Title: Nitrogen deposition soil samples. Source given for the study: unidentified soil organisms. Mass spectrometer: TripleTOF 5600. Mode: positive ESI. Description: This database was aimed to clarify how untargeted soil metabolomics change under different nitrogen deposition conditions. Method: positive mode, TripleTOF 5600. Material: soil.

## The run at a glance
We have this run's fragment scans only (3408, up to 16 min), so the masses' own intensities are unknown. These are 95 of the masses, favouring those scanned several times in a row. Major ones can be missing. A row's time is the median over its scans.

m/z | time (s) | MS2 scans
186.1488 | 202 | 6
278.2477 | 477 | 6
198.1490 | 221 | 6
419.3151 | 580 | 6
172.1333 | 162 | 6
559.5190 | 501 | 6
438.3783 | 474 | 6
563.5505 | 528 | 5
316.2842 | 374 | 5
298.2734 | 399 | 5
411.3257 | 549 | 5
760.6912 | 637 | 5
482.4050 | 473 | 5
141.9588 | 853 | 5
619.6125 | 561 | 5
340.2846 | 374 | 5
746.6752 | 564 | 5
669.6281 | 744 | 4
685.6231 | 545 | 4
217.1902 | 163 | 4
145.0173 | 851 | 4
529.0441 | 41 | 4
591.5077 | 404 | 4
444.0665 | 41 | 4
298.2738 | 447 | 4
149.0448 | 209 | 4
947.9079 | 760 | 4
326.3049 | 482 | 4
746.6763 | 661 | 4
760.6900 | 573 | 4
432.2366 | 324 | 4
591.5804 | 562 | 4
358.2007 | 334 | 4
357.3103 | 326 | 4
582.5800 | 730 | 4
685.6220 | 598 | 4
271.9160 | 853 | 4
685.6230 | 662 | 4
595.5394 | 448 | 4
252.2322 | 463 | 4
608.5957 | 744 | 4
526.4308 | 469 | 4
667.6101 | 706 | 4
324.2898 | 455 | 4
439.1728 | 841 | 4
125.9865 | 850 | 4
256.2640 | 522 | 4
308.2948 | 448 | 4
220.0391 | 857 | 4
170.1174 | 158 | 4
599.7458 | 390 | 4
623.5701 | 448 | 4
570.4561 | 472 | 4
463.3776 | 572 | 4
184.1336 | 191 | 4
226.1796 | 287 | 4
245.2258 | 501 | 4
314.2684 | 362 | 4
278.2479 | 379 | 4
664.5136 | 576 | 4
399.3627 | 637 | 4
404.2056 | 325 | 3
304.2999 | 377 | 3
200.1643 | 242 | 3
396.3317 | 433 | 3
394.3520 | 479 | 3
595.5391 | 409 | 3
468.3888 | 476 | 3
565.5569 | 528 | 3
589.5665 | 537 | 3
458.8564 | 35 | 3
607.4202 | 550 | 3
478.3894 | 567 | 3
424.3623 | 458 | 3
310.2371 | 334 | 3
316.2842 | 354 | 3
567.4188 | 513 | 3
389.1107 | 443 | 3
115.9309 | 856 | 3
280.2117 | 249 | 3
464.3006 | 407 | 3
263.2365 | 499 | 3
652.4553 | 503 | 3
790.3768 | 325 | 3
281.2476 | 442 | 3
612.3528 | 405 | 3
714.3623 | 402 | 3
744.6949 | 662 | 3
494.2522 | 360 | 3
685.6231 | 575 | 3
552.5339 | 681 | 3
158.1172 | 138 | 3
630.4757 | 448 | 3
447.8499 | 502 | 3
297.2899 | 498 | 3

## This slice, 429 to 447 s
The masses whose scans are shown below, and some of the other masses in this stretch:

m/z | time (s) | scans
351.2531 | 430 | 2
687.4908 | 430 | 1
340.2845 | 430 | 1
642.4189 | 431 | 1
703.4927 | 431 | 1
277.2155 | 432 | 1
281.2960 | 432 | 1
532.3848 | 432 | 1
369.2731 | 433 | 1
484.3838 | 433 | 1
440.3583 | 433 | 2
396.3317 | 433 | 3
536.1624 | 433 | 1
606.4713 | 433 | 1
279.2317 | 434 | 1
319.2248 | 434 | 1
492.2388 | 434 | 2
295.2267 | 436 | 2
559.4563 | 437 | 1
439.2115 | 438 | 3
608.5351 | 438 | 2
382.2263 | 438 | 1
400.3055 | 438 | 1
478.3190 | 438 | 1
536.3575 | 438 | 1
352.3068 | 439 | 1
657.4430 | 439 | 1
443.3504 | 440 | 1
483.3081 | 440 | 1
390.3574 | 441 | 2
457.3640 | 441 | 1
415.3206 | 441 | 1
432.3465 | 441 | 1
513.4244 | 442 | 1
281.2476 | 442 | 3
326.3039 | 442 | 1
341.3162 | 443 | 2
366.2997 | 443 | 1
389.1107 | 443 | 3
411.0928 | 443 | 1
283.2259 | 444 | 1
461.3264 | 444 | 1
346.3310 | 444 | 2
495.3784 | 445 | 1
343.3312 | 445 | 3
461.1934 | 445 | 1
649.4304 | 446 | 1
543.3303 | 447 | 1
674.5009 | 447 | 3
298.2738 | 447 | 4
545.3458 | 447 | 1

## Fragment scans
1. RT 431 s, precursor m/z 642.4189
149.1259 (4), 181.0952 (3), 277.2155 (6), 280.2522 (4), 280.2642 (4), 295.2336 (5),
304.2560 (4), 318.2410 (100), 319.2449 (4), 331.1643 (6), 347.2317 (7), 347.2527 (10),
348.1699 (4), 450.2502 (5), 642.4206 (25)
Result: Ion formula probably C32H61NNaO10+. Another ion of the same compound would help confirm this. Confidence 0.72.

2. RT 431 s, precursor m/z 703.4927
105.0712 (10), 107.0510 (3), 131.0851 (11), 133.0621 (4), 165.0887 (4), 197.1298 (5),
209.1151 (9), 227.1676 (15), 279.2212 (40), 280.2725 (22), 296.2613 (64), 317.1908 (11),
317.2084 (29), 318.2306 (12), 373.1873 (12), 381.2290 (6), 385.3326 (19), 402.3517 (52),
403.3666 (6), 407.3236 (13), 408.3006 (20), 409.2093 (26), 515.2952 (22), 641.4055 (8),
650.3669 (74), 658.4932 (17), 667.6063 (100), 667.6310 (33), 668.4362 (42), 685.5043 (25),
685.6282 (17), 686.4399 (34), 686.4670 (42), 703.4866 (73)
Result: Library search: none. Formula: undetermined. Mass differences fit NH3 to 686.4670. Low-mass fragments fit 131.0851 C10H11+.

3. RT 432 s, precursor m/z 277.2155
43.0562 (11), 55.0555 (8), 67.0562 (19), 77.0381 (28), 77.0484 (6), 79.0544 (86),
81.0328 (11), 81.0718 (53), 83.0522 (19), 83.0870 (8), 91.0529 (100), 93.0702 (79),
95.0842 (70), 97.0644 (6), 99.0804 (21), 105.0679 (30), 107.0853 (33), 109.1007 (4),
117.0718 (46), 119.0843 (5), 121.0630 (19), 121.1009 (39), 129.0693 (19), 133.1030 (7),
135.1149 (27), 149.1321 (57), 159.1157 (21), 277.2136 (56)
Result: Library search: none. Formula: undetermined. Low-mass fragments fit 149.1321 C11H17+, 121.1009 C9H13+, 107.0853 C8H11+, 93.0702 C7H9+, 79.0544 C6H7+.

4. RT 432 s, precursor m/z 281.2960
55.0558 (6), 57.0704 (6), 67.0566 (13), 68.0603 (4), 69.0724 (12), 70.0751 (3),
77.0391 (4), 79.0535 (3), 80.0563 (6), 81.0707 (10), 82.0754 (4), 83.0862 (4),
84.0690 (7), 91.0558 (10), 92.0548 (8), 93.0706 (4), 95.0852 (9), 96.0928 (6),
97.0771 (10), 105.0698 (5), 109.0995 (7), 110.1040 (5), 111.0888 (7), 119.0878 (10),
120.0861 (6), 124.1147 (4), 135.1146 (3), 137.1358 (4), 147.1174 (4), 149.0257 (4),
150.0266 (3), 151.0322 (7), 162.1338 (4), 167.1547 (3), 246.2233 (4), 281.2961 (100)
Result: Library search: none. Formula: undetermined. Low-mass fragments fit 97.0771 C5H9N2+, 95.0852 C7H11+, 83.0862 C6H11+, 81.0707 C6H9+, 57.0704 C4H9+.

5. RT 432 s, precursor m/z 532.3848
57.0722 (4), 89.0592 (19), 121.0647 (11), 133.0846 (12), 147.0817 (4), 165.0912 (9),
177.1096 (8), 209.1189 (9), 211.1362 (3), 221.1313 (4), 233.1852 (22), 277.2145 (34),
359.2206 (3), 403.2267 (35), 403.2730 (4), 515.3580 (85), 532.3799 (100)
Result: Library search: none. Formula: undetermined. Mass differences fit NH3 to 515.3580. Low-mass fragments fit 89.0592 C4H9O2+. Often a marker: 89.0592 (polyethylene glycol unit); isomers are possible.

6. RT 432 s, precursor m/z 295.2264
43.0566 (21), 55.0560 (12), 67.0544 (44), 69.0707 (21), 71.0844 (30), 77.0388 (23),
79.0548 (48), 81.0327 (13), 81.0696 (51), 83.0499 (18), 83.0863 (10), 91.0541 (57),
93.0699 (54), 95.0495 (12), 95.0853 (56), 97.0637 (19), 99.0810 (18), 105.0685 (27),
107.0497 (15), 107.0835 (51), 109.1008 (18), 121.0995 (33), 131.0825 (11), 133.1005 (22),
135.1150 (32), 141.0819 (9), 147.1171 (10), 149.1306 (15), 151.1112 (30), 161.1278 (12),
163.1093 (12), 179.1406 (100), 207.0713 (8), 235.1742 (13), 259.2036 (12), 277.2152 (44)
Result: The ion is C18H31O3+. Confidence 1.00.

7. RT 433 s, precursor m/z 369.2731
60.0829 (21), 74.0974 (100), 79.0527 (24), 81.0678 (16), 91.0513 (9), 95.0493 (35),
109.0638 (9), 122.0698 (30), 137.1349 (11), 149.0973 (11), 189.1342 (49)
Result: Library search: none. Formula: undetermined. Low-mass fragments fit 149.0973 C10H13O+, 74.0974 C4H12N+.

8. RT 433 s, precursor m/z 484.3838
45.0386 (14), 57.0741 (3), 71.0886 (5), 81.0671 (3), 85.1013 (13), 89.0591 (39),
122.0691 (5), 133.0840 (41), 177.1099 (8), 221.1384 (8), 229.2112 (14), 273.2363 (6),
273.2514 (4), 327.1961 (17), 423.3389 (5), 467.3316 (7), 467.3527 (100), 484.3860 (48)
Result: The ion is C24H54NO8+. A better scan would help confirm this.

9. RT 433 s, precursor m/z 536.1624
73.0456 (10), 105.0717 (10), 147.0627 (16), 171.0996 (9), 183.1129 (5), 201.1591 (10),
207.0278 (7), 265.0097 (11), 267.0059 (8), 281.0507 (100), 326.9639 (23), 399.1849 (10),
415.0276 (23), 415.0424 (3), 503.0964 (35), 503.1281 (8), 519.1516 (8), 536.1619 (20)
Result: Likely siloxane background ion. A better scan would help confirm this. Confidence 0.92.

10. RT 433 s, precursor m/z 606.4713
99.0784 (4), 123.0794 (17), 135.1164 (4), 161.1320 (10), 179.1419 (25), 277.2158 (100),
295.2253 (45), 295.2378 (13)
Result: Ion formula probably C36H64NO6+. Confidence 0.52.

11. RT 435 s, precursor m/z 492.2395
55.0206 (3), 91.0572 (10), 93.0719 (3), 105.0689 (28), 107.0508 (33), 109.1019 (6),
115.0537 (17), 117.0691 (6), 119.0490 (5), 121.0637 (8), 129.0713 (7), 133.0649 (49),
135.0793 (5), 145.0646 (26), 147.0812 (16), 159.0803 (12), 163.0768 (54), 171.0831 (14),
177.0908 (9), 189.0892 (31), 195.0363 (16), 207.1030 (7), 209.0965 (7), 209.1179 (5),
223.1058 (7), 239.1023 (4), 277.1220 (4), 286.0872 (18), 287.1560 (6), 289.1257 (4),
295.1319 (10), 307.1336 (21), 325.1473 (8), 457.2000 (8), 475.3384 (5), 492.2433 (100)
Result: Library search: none. Formula: undetermined. Low-mass fragments fit 115.0537 C9H7+, 109.1019 C8H13+.

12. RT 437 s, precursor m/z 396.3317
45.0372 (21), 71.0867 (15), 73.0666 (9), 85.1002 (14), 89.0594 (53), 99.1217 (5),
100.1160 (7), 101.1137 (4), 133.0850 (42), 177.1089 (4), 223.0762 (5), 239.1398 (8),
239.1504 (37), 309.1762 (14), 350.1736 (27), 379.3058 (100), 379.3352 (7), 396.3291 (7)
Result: C20H46NO6+; most likely C20H42O6 as [M+NH4]+. No structure assigned. Confidence 0.93.
Candidates for C20H42O6 [M+NH4]+, with the chance of each:
- 2-[2-[2-[2-(2-decoxyethoxy)ethoxy]ethoxy]ethoxy]ethanol, CCCCCCCCCCOCCOCCOCCOCCOCCO (0.45)
- CCCCCCC(C)CCOCCOCCOCCOCCOCCO (0.07)
- CCC(C)CCCCCCOCCOCCOCCOCCOCCO (0.06)
- CC(C)CCCC(C)CCOCCOCCOCCOCCOCCO (0.05)
- CC(C)CCCCCCCOCCOCCOCCOCCOCCO (0.03)
- something else (0.34)

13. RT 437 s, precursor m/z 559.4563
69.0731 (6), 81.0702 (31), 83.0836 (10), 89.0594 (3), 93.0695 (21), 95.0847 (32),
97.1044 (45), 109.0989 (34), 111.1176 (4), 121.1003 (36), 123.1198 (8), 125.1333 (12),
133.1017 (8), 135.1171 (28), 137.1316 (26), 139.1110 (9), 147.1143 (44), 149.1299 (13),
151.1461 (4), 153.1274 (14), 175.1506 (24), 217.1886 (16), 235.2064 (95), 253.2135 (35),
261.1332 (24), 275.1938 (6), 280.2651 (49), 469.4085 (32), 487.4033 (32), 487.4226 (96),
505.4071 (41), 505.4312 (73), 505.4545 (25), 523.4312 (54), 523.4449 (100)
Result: Ion formula probably C32H63O7+. A better scan would help confirm this.

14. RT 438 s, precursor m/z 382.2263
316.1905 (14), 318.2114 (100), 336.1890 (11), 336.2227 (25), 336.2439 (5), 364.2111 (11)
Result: Ion formula probably C17H36NO6S+. Confidence 0.68.

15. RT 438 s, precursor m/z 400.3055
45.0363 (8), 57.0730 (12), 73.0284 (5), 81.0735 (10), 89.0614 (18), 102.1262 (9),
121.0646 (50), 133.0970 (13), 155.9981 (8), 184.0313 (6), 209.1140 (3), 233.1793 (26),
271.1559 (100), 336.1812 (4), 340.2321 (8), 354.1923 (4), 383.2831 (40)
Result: Tentatively Triton X-45(n=4), CC(C)(C)CC(C)(C)c1ccc(OCCOCCOCCOCCO)cc1 (C22H38O5, [M+NH4]+). Confidence 0.52. Class: Benzene and substituted derivatives. A better scan would help confirm this.
Candidates for C22H38O5 [M+NH4]+, with the chance of each:
- Triton X-45(n=4), CC(C)(C)CC(C)(C)c1ccc(OCCOCCOCCOCCO)cc1 (0.52)
- something else (0.48)

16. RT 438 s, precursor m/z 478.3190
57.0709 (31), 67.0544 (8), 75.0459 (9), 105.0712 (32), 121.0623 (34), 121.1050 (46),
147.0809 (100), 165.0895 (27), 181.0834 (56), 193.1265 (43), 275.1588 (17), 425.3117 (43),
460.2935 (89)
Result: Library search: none. Formula: undetermined. Low-mass fragments fit 67.0544 C5H7+, 57.0709 C4H9+.

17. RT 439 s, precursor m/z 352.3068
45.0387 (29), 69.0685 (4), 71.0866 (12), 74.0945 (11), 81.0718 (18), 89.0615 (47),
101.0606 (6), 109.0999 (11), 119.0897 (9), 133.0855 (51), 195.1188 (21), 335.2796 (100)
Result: C18H42NO5+; most likely C18H38O5 as [M+NH4]+. No structure assigned. Confidence 0.83. Class: Organooxygen compounds. A better scan would help confirm this.
Candidates for C18H38O5 [M+NH4]+, with the chance of each:
- 2-[2-[2-(2-decoxyethoxy)ethoxy]ethoxy]ethanol, CCCCCCCCCCOCCOCCOCCOCCO (0.29)
- 2-[2-[2-[2-(3-methylnonoxy)ethoxy]ethoxy]ethoxy]ethanol, CCCCCCC(C)CCOCCOCCOCCOCCO (0.04)
- 2-[2-[2-[2-(8-methylnonoxy)ethoxy]ethoxy]ethoxy]ethanol, CC(C)CCCCCCCOCCOCCOCCOCCO (0.03)
- something else (0.64)

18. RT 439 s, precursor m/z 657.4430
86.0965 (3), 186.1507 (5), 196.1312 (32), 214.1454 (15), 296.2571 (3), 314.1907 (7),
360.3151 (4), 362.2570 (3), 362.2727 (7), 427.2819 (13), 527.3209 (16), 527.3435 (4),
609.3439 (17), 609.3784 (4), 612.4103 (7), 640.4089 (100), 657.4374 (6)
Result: Tentatively Enniatin B, CC(C)C1OC(=O)C(C(C)C)N(C)C(=O)C(C(C)C)OC(=O)C(C(C)C)N(C)C(=O)C(C(C)C)OC(=O)C(C(C)C)N(C)C1=O (C33H57N3O9, [M+NH4]+).

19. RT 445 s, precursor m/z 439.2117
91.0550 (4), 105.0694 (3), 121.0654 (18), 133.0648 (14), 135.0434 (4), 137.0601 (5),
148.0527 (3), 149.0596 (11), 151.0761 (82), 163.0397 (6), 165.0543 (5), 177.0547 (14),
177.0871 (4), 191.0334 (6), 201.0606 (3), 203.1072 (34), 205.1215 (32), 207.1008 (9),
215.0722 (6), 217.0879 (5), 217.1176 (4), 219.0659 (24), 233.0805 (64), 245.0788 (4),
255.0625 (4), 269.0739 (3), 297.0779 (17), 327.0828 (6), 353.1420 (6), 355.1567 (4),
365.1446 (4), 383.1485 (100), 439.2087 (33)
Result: C26H31O6+; most likely C26H30O6 as [M+H]+. No structure assigned. Confidence 0.98.

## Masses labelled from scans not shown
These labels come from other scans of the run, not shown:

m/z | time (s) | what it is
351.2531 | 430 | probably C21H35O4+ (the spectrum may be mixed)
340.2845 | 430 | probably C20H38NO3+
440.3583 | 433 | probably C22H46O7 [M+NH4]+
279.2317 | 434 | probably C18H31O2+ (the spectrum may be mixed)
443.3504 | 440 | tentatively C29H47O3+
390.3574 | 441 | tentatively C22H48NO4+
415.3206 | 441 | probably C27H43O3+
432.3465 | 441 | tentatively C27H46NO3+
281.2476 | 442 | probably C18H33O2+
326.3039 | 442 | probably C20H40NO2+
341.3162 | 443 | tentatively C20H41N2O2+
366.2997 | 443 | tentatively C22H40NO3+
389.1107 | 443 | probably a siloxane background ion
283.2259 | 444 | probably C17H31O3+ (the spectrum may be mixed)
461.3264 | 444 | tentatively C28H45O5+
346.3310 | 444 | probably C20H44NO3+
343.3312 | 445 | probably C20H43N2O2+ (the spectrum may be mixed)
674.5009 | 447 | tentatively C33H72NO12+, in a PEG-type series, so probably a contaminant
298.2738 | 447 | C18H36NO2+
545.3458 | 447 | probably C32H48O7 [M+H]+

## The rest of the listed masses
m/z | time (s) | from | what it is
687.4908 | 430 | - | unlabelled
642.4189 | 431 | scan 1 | tentatively C32H61NNaO10+
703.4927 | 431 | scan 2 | unlabelled
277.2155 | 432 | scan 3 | unlabelled
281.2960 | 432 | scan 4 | unlabelled
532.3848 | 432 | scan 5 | unlabelled
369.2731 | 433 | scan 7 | unlabelled
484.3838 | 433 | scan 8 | probably C24H54NO8+
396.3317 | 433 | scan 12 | probably C20H42O6 [M+NH4]+
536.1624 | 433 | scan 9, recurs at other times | probably a siloxane background ion (perhaps background, or a peak's tail)
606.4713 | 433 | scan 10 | tentatively C36H64NO6+
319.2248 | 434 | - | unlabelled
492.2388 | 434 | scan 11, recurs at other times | unlabelled (perhaps background, or a peak's tail)
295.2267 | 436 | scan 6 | C18H31O3+
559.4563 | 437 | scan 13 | tentatively C32H63O7+
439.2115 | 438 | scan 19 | probably C26H30O6 [M+H]+
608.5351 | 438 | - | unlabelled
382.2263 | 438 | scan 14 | tentatively C17H36NO6S+
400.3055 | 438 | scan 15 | tentatively Triton X-45(n=4), C22H38O5 [M+NH4]+, usually a lab contaminant
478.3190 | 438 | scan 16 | unlabelled
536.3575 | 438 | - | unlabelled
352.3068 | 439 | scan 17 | probably C18H38O5 [M+NH4]+
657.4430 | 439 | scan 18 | tentatively Enniatin B, C33H57N3O9 [M+NH4]+
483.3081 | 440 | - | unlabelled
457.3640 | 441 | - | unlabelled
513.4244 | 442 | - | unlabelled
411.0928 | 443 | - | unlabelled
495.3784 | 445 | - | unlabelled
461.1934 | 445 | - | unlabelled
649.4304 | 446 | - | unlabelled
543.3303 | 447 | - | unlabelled